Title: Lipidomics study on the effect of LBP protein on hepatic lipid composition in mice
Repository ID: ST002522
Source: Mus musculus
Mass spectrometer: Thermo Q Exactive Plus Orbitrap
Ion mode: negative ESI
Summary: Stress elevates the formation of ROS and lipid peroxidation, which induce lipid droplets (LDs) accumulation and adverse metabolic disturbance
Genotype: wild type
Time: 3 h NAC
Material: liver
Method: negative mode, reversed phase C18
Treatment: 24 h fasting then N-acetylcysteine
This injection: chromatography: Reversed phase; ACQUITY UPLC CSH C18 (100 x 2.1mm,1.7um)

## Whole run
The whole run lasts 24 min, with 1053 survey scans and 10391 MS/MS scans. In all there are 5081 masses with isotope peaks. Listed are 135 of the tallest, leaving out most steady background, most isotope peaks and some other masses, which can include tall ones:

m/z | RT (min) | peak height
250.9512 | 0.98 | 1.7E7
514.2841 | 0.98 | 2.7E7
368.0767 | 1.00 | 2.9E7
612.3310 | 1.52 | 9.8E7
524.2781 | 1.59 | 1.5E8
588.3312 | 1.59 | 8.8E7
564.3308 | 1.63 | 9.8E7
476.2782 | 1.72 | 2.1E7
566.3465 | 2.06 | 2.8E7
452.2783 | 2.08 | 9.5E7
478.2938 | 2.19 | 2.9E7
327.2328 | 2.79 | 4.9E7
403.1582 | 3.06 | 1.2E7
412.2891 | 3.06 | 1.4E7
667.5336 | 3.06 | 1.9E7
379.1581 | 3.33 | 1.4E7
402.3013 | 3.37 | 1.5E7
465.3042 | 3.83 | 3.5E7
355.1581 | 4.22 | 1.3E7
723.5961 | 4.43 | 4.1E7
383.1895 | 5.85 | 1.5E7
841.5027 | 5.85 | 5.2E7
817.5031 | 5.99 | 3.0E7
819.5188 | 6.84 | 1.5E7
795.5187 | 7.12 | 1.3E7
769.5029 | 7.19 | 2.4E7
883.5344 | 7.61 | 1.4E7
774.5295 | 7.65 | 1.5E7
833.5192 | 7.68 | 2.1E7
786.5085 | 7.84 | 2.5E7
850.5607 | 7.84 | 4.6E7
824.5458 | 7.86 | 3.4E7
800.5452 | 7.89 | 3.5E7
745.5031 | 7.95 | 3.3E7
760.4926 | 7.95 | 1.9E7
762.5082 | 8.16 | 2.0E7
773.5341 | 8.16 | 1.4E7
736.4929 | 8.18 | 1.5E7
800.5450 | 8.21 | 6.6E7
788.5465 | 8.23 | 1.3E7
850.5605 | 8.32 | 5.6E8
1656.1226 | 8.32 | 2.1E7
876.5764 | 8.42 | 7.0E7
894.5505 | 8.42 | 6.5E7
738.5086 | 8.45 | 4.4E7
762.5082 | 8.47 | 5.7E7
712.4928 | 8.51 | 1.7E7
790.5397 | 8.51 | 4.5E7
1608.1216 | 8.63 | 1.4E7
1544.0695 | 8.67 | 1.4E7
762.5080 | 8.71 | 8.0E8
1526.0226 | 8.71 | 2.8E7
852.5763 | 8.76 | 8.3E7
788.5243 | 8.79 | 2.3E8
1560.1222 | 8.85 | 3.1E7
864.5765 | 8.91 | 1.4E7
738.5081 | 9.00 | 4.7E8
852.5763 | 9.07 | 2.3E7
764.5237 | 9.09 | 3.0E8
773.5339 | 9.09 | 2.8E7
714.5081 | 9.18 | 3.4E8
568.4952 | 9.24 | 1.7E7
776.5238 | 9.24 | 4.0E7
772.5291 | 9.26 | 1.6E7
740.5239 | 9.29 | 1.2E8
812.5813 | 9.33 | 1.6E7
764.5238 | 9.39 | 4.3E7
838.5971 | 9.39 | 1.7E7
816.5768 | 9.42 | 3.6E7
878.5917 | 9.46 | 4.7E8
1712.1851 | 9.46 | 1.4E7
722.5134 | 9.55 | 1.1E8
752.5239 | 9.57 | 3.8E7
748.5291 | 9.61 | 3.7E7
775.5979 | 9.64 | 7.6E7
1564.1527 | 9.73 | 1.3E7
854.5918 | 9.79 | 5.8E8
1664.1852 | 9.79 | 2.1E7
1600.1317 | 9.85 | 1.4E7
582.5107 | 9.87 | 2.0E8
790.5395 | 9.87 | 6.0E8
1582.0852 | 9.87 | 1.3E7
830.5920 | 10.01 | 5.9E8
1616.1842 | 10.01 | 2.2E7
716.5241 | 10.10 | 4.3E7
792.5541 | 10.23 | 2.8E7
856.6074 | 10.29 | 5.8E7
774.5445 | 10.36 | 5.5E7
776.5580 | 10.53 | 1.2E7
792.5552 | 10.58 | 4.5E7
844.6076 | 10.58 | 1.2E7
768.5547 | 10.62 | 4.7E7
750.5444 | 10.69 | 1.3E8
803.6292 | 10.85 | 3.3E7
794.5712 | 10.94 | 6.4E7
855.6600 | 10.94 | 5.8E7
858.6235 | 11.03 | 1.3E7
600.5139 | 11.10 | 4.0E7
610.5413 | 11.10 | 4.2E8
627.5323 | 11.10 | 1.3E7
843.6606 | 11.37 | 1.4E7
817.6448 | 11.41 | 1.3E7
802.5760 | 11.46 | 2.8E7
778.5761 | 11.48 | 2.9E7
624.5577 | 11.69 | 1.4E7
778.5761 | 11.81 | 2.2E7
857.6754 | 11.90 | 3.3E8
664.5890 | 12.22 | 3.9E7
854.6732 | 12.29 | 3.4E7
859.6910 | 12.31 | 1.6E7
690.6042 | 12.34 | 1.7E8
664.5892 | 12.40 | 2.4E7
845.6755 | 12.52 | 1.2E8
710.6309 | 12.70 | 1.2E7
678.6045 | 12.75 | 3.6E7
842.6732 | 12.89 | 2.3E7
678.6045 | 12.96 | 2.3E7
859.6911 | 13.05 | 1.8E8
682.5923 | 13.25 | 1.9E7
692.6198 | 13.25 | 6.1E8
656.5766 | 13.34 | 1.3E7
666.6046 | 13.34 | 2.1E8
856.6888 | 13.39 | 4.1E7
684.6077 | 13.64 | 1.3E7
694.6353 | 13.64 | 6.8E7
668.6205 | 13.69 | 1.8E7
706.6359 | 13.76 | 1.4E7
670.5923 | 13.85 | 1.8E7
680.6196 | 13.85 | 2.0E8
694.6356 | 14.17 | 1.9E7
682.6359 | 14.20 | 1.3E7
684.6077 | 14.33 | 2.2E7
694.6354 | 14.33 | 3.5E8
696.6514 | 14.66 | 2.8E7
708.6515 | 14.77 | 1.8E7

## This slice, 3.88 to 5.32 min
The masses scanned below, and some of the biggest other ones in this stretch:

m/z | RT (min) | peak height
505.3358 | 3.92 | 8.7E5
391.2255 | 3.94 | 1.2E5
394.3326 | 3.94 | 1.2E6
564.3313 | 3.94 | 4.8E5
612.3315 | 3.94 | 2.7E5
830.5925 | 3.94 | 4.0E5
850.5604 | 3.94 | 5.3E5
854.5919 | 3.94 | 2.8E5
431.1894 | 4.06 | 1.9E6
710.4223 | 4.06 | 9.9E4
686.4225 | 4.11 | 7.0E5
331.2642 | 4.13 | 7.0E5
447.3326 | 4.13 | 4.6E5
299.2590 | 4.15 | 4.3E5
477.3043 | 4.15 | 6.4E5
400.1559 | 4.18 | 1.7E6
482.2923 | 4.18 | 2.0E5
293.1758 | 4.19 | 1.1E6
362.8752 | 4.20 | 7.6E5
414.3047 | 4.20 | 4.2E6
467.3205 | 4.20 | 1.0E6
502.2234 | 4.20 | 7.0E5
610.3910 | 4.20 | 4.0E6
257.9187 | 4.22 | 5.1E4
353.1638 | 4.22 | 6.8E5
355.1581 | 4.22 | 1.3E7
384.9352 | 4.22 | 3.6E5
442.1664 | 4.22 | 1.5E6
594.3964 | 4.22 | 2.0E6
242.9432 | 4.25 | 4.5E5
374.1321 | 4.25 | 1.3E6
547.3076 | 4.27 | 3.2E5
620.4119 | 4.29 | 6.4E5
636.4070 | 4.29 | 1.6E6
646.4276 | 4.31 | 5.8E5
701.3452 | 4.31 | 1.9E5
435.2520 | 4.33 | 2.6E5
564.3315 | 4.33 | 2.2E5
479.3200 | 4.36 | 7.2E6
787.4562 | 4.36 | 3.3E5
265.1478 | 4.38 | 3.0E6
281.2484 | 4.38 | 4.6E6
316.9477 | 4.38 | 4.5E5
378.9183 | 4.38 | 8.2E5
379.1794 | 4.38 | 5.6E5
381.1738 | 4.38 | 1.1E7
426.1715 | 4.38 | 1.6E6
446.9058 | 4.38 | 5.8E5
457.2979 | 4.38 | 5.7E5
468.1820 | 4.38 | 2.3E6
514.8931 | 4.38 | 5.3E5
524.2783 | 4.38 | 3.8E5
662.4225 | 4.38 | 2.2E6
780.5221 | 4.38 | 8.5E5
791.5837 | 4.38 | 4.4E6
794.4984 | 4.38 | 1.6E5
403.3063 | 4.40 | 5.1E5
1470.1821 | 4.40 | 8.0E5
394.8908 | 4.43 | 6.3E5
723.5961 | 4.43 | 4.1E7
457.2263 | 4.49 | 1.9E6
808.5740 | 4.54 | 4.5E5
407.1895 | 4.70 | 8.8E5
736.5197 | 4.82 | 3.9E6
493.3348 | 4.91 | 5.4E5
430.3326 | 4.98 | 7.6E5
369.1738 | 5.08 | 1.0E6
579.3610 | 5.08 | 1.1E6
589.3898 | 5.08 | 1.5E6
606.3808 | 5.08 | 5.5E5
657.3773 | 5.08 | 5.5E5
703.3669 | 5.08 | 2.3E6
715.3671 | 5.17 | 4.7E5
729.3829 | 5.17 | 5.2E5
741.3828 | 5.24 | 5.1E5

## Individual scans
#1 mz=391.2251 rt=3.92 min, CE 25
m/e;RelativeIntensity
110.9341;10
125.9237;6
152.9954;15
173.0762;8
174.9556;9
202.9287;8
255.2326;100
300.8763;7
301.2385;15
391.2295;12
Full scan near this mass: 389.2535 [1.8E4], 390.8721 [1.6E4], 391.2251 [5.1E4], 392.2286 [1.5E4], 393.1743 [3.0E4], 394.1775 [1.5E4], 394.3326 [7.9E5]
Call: Tentative composition C19H36O6P-.
Ranked candidates for C19H37O6P [M-H]-:
27% CPA(16:0/0:0), CCCCCCCCCCCCCCCC(=O)OCC1COP(=O)(O)O1
73% other
Peaks:
391.2295 C19H36O6P- (precursor)
255.2326 C16H31O2-
152.9954 C3H6O5P-

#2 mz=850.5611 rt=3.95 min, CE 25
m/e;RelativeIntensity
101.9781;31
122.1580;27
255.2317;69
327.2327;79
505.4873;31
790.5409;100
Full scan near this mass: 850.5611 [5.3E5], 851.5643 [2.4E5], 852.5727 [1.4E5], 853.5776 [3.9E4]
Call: Fragments are those of a phosphatidylcholine. Mass fits PC 16:0_22:6, C46H80NO8P, as [M+HCOO]-.
Peaks:
790.5409 C45H77NO8P-
327.2327 C22H31O2-

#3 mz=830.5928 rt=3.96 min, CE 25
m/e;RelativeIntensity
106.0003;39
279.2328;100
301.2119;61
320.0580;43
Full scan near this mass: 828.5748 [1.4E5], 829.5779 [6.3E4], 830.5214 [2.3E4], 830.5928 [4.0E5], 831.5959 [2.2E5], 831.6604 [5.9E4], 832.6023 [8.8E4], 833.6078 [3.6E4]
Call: Probably PC 36:2, C44H84NO8P, as [M+HCOO]-.

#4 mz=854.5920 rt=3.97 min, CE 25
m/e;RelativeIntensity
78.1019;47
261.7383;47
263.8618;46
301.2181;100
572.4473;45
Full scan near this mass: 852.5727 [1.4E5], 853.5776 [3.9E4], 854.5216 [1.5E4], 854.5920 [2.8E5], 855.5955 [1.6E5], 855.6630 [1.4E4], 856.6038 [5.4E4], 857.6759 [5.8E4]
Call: The ion is C47H85NO10P-.

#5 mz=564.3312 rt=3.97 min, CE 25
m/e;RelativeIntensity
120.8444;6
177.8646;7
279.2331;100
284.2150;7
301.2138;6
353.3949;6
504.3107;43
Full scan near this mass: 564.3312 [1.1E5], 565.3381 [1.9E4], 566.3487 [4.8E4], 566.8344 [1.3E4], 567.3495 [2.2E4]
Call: Lipid: LPC 18:2 (C26H50NO7P, [M+HCOO]-).
Peaks:
279.2331 C18H31O2-

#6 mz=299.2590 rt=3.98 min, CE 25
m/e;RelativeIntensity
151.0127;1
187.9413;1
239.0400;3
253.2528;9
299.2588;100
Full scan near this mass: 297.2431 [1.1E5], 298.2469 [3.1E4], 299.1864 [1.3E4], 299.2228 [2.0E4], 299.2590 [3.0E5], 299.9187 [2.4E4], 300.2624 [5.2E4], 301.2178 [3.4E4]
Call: The ion is C18H35O3-. Likely class: Fatty Acyls.
Peaks:
299.2588 C18H35O3- (precursor)
253.2528 C17H33O-

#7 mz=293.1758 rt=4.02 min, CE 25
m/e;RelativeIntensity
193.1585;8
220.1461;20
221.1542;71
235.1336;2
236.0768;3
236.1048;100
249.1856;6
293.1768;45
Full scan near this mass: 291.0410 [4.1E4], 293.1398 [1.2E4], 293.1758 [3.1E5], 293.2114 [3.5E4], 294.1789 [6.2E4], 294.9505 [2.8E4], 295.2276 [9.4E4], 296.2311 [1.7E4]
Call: The ion is C17H25O4-.
Peaks:
293.1768 C17H25O4- (precursor)
249.1856 C16H25O2-
236.1048 C13H16O4-•
221.1542 C14H21O2-
220.1461 C14H20O2-•

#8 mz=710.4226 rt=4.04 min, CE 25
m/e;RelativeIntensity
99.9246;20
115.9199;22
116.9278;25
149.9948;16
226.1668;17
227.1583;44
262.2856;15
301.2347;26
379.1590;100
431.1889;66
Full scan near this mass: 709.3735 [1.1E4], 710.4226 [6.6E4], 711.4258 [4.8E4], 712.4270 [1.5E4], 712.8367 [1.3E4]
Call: No confident formula. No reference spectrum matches.

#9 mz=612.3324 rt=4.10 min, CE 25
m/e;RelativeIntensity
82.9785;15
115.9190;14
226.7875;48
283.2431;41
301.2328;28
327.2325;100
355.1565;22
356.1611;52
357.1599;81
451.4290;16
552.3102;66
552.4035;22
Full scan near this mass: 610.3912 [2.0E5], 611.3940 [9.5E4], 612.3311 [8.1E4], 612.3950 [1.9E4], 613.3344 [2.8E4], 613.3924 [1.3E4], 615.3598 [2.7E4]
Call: lysophosphatidylcholine; LPC 22:6; C30H50NO7P; [M+HCOO]-. The chain is known only by its carbons and double bonds.
Peaks:
552.3102 C29H47NO7P-
327.2325 C22H31O2-
283.2431 C21H31-

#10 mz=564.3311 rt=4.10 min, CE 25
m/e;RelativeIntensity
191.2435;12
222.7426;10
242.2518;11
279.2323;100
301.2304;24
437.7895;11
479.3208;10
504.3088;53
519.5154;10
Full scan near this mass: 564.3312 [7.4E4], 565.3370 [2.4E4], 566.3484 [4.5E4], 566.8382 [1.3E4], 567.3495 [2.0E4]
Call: lysophosphatidylcholine; LPC 18:2; C26H50NO7P; [M+HCOO]-.
Peaks:
504.3088 C25H47NO7P-
279.2323 C18H31O2-

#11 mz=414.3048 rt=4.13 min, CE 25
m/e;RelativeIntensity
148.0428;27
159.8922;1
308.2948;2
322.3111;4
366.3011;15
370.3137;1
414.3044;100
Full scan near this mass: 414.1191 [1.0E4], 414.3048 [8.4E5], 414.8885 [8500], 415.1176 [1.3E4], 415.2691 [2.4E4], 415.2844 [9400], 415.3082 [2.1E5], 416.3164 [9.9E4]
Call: [M-H]- of C23H45NO3S: N-Stearoyl Methionine, CCCCCCCCCCCCCCCCCC(=O)NC(CCSC)C(=O)O, or an isomer much like it.
Peaks:
414.3044 C23H44NO3S- (precursor)
370.3137 C22H44NOS-
366.3011 C22H40NO3-
322.3111 C21H40NO-
308.2948 C20H38NO-
148.0428 C5H10NO2S-

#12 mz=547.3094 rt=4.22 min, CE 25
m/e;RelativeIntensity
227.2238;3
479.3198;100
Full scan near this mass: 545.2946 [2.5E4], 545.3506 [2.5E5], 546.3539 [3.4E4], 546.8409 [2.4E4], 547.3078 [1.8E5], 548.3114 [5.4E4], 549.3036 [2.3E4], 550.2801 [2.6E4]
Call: Candidate ion formulas, none certain: C25H48N4O5PS-, score 0.50. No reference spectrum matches.

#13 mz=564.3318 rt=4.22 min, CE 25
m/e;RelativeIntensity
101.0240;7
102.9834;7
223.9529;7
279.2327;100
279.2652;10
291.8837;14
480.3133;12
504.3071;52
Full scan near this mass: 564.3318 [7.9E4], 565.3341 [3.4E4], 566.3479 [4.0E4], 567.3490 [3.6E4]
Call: LPC 18:2, C26H50NO7P, [M+HCOO]-; lysophosphatidylcholine by its class-specific fragments.
Peaks:
279.2327 C18H31O2-
101.0240 C4H5O3-

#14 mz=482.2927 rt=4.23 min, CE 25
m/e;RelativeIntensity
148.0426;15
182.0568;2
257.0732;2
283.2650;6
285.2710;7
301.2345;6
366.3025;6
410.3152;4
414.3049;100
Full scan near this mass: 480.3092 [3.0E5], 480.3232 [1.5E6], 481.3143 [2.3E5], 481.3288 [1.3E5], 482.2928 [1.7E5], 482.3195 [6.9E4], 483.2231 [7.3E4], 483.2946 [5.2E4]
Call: Elutes with scan 11, and the two masses fit one molecule, C23H45NO3S, as [M-H]- there and [M-H+HCOONa]- here. [M-H+HCOONa]- of C23H45NO3S; a weak lead is N-Stearoyl Methionine, CCCCCCCCCCCCCCCCCC(=O)NC(CCSC)C(=O)O or something close to it. This ion alone may not settle the call.
Peaks:
414.3049 C23H44NO3S-

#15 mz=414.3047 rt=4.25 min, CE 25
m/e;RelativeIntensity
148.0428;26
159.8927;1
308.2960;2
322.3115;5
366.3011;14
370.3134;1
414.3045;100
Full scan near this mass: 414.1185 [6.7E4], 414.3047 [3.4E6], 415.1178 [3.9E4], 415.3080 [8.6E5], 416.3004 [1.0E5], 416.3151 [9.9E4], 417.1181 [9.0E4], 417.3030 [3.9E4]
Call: [M-H]- of C23H45NO3S: N-Stearoyl Methionine, CCCCCCCCCCCCCCCCCC(=O)NC(CCSC)C(=O)O, or an isomer much like it. Likely class: Carboxylic acids and derivatives.
Peaks:
414.3045 C23H44NO3S- (precursor)
366.3011 C22H40NO3-
322.3115 C21H40NO-
308.2960 C20H38NO-
148.0428 C5H10NO2S-

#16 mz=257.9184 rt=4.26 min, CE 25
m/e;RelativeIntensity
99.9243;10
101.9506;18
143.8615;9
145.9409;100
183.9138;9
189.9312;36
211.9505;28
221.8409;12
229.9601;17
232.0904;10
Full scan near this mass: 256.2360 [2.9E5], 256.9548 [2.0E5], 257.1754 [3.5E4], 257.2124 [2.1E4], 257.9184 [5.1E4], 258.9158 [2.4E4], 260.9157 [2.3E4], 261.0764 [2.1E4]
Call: Likely inorganic or metal-containing ion.

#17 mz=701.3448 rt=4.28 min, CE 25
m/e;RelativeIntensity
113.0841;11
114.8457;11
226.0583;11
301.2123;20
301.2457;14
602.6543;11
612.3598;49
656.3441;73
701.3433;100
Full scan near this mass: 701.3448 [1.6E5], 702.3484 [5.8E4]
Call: Formula C39H48F2N6O2S ([M-H]-), rings plus double bonds: 18. No structure assigned.
Peaks:
701.3433 C39H47F2N6O2S- (precursor)
656.3441 C38H47FN5O2S-
612.3598 C36H45FN6O2-•
301.2457 C17H31F2N2-
301.2123 C16H30FN2S-
226.0583 C5H10F2N5OS-
113.0841 C4H9N4-

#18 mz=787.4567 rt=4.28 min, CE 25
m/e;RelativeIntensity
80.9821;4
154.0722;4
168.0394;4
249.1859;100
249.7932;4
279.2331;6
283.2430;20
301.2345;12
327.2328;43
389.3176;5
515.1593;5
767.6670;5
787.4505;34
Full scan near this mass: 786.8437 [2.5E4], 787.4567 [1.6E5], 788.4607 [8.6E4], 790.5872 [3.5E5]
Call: C44H68O10P-; most likely C44H69O10P as [M-H]-. No structure assigned. Likely class: Glycerophospholipids.
Peaks:
787.4505 C44H68O10P- (precursor)
389.3176 C22H46O3P-
327.2328 C22H31O2-
283.2430 C21H31-
279.2331 C18H31O2-
249.1859 C16H25O2-

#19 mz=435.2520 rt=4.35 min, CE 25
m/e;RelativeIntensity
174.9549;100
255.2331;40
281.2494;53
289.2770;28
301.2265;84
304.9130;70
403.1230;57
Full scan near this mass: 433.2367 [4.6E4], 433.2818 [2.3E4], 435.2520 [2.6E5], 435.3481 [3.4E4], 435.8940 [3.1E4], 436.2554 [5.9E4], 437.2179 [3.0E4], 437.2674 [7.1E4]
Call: Tentative composition C21H40O7P-. Some main peaks are unassigned, so the spectrum may be mixed.

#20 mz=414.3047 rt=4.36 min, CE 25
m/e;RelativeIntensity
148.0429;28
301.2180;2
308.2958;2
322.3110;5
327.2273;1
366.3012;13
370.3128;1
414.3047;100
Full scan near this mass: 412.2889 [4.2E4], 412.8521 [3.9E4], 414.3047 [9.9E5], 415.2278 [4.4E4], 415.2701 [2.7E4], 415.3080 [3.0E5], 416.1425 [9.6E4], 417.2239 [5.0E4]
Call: [M-H]- of C23H45NO3S: N-Stearoyl Methionine, CCCCCCCCCCCCCCCCCC(=O)NC(CCSC)C(=O)O, or an isomer much like it. Likely class: Carboxylic acids and derivatives.
Peaks:
414.3047 C23H44NO3S- (precursor)
366.3012 C22H40NO3-
322.3110 C21H40NO-
308.2958 C20H38NO-
148.0429 C5H10NO2S-

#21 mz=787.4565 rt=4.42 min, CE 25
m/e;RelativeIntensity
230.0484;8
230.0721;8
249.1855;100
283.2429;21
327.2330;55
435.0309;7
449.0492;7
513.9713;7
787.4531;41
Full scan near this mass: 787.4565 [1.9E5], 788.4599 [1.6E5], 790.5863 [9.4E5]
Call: C44H68O10P-; most likely C44H69O10P as [M-H]-. No structure assigned. Likely class: Glycerophospholipids.
Peaks:
787.4531 C44H68O10P- (precursor)
327.2330 C22H31O2-
283.2429 C21H31-
249.1855 C16H25O2-

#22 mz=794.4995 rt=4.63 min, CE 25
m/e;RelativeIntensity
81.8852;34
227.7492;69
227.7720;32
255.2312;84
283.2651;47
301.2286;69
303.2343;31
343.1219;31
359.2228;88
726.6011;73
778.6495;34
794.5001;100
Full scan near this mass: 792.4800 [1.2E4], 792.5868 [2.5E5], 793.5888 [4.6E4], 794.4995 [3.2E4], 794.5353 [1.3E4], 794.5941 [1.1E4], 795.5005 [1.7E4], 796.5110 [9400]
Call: Tentative composition C43H73NO10P-. This scan alone may not settle the call.

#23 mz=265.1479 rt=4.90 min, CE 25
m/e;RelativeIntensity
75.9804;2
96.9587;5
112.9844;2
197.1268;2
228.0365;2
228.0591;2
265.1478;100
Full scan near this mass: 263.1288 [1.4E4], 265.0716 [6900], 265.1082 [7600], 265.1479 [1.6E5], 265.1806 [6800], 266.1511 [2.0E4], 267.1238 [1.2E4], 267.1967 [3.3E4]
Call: The ion is C12H25O4S-. This scan alone may not settle the call.

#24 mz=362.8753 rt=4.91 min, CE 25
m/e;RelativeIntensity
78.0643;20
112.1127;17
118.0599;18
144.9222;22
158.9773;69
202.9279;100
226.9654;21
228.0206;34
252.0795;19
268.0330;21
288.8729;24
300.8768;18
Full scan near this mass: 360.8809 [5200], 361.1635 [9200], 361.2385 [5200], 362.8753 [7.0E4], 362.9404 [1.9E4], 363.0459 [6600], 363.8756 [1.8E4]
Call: Likely inorganic or metal-containing ion. This scan alone may not settle the call.

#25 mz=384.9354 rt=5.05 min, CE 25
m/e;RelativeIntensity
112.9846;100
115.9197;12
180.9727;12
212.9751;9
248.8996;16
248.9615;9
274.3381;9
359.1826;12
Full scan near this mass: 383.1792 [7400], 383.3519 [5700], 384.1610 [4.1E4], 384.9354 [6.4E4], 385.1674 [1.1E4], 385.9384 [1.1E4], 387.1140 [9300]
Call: Reads as salt cluster ion (C6O6F9Na2-).

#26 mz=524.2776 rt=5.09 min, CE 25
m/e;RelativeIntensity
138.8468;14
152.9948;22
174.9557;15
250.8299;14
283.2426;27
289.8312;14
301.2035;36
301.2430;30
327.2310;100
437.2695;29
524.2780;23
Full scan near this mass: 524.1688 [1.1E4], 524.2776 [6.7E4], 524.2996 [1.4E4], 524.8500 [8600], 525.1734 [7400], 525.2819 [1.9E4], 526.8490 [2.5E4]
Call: C27H43NO7P-; most likely C27H44NO7P as [M-H]-. No structure assigned. Likely class: Glycerophospholipids.
Peaks:
524.2780 C27H43NO7P- (precursor)
437.2695 C24H40NO4P-•
327.2310 C15H36O5P-
301.2035 C19H27NO2-•
283.2426 C21H31-
152.9948 C3H6O5P-

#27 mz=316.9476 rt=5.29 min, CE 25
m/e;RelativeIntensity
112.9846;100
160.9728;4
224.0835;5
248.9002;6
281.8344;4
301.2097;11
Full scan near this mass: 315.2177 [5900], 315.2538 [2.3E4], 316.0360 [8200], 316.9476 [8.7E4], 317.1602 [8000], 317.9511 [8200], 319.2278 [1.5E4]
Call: Likely inorganic or metal-containing ion.

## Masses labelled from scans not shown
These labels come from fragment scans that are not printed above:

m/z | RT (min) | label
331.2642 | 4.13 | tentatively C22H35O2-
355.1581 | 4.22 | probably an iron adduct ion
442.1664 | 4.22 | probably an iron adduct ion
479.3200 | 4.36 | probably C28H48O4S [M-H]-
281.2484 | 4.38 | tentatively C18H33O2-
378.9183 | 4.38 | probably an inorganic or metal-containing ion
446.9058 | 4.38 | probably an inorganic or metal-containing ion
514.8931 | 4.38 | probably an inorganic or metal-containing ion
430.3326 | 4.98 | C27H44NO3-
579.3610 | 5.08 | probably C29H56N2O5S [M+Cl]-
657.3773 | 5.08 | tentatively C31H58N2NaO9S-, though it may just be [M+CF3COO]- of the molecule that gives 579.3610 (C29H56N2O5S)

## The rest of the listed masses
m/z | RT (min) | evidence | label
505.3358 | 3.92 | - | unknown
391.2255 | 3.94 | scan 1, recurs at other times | tentatively C19H36O6P- (perhaps background, or a peak's tail)
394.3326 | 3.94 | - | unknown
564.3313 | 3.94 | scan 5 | LPC 18:2, C26H50NO7P [M+HCOO]-
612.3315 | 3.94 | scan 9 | LPC 22:6, C30H50NO7P [M+HCOO]-
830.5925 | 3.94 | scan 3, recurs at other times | likely PC 36:2, C44H84NO8P [M+HCOO]- (perhaps background, or a peak's tail)
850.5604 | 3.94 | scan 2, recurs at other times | PC 16:0_22:6, C46H80NO8P [M+HCOO]- (perhaps background, or a peak's tail)
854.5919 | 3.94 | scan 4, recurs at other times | probably C47H85NO10P- (perhaps background, or a peak's tail)
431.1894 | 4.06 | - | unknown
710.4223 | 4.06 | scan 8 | unknown
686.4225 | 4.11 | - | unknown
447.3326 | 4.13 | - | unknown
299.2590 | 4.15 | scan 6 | C18H35O3-
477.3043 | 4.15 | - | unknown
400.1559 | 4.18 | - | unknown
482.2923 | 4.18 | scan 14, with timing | probably [M-H+HCOONa]- of the molecule that gives 414.3047 (N-Stearoyl Methionine or an isomer)
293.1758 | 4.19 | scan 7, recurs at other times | C17H25O4- (perhaps background, or a peak's tail)
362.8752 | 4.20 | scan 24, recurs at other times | probably an inorganic or metal-containing ion (perhaps background, or a peak's tail)
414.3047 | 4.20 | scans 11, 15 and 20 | N-Stearoyl Methionine or an isomer, C23H45NO3S [M-H]-
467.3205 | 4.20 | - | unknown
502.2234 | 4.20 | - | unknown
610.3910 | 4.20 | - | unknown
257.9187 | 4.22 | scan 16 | probably an inorganic or metal-containing ion
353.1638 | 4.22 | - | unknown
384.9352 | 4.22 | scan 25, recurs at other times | probably a salt cluster ion (perhaps background, or a peak's tail)
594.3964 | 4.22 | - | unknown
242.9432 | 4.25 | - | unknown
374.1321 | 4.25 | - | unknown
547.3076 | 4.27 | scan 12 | unknown
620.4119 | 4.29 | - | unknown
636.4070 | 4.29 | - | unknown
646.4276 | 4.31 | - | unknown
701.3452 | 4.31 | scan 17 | probably C39H48F2N6O2S [M-H]-
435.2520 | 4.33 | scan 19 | tentatively C21H40O7P- (the spectrum may be mixed)
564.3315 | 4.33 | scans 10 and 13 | LPC 18:2, C26H50NO7P [M+HCOO]-
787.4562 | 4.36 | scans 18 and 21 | probably C44H69O10P [M-H]-
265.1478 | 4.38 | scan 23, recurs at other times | probably C12H25O4S- (perhaps background, or a peak's tail)
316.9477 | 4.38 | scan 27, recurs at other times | probably an inorganic or metal-containing ion (perhaps background, or a peak's tail)
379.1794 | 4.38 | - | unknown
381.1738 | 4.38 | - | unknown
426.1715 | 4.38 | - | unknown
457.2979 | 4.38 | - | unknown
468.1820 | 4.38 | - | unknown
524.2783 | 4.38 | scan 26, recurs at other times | probably C27H44NO7P [M-H]- (perhaps background, or a peak's tail)
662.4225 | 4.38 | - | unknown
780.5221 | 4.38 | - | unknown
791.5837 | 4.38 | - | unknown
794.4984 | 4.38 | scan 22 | tentatively C43H73NO10P-
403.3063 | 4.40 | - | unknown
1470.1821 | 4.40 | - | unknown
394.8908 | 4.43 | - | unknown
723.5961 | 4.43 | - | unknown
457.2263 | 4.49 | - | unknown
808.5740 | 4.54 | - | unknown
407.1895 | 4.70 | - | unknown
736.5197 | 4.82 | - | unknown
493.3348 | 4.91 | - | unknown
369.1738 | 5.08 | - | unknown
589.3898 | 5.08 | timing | probably [M+HCOO]- of the molecule that gives 579.3610 (C29H56N2O5S)
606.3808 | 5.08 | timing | probably [M+NO3]- of the molecule that gives 579.3610 (C29H56N2O5S)
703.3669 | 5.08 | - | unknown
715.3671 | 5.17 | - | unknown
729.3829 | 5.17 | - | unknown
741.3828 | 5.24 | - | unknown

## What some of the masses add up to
- At 4.20 min, 2 masses probably come from one molecule, N-Stearoyl Methionine or an isomer (C23H45NO3S): 414.3047 [M-H]- and 482.2923 [M-H+HCOONa]-.
- At 5.08 min, 3 masses probably come from one molecule, C29H56N2O5S: 579.3610 [M+Cl]-, 589.3898 [M+HCOO]- and 606.3808 [M+NO3]-.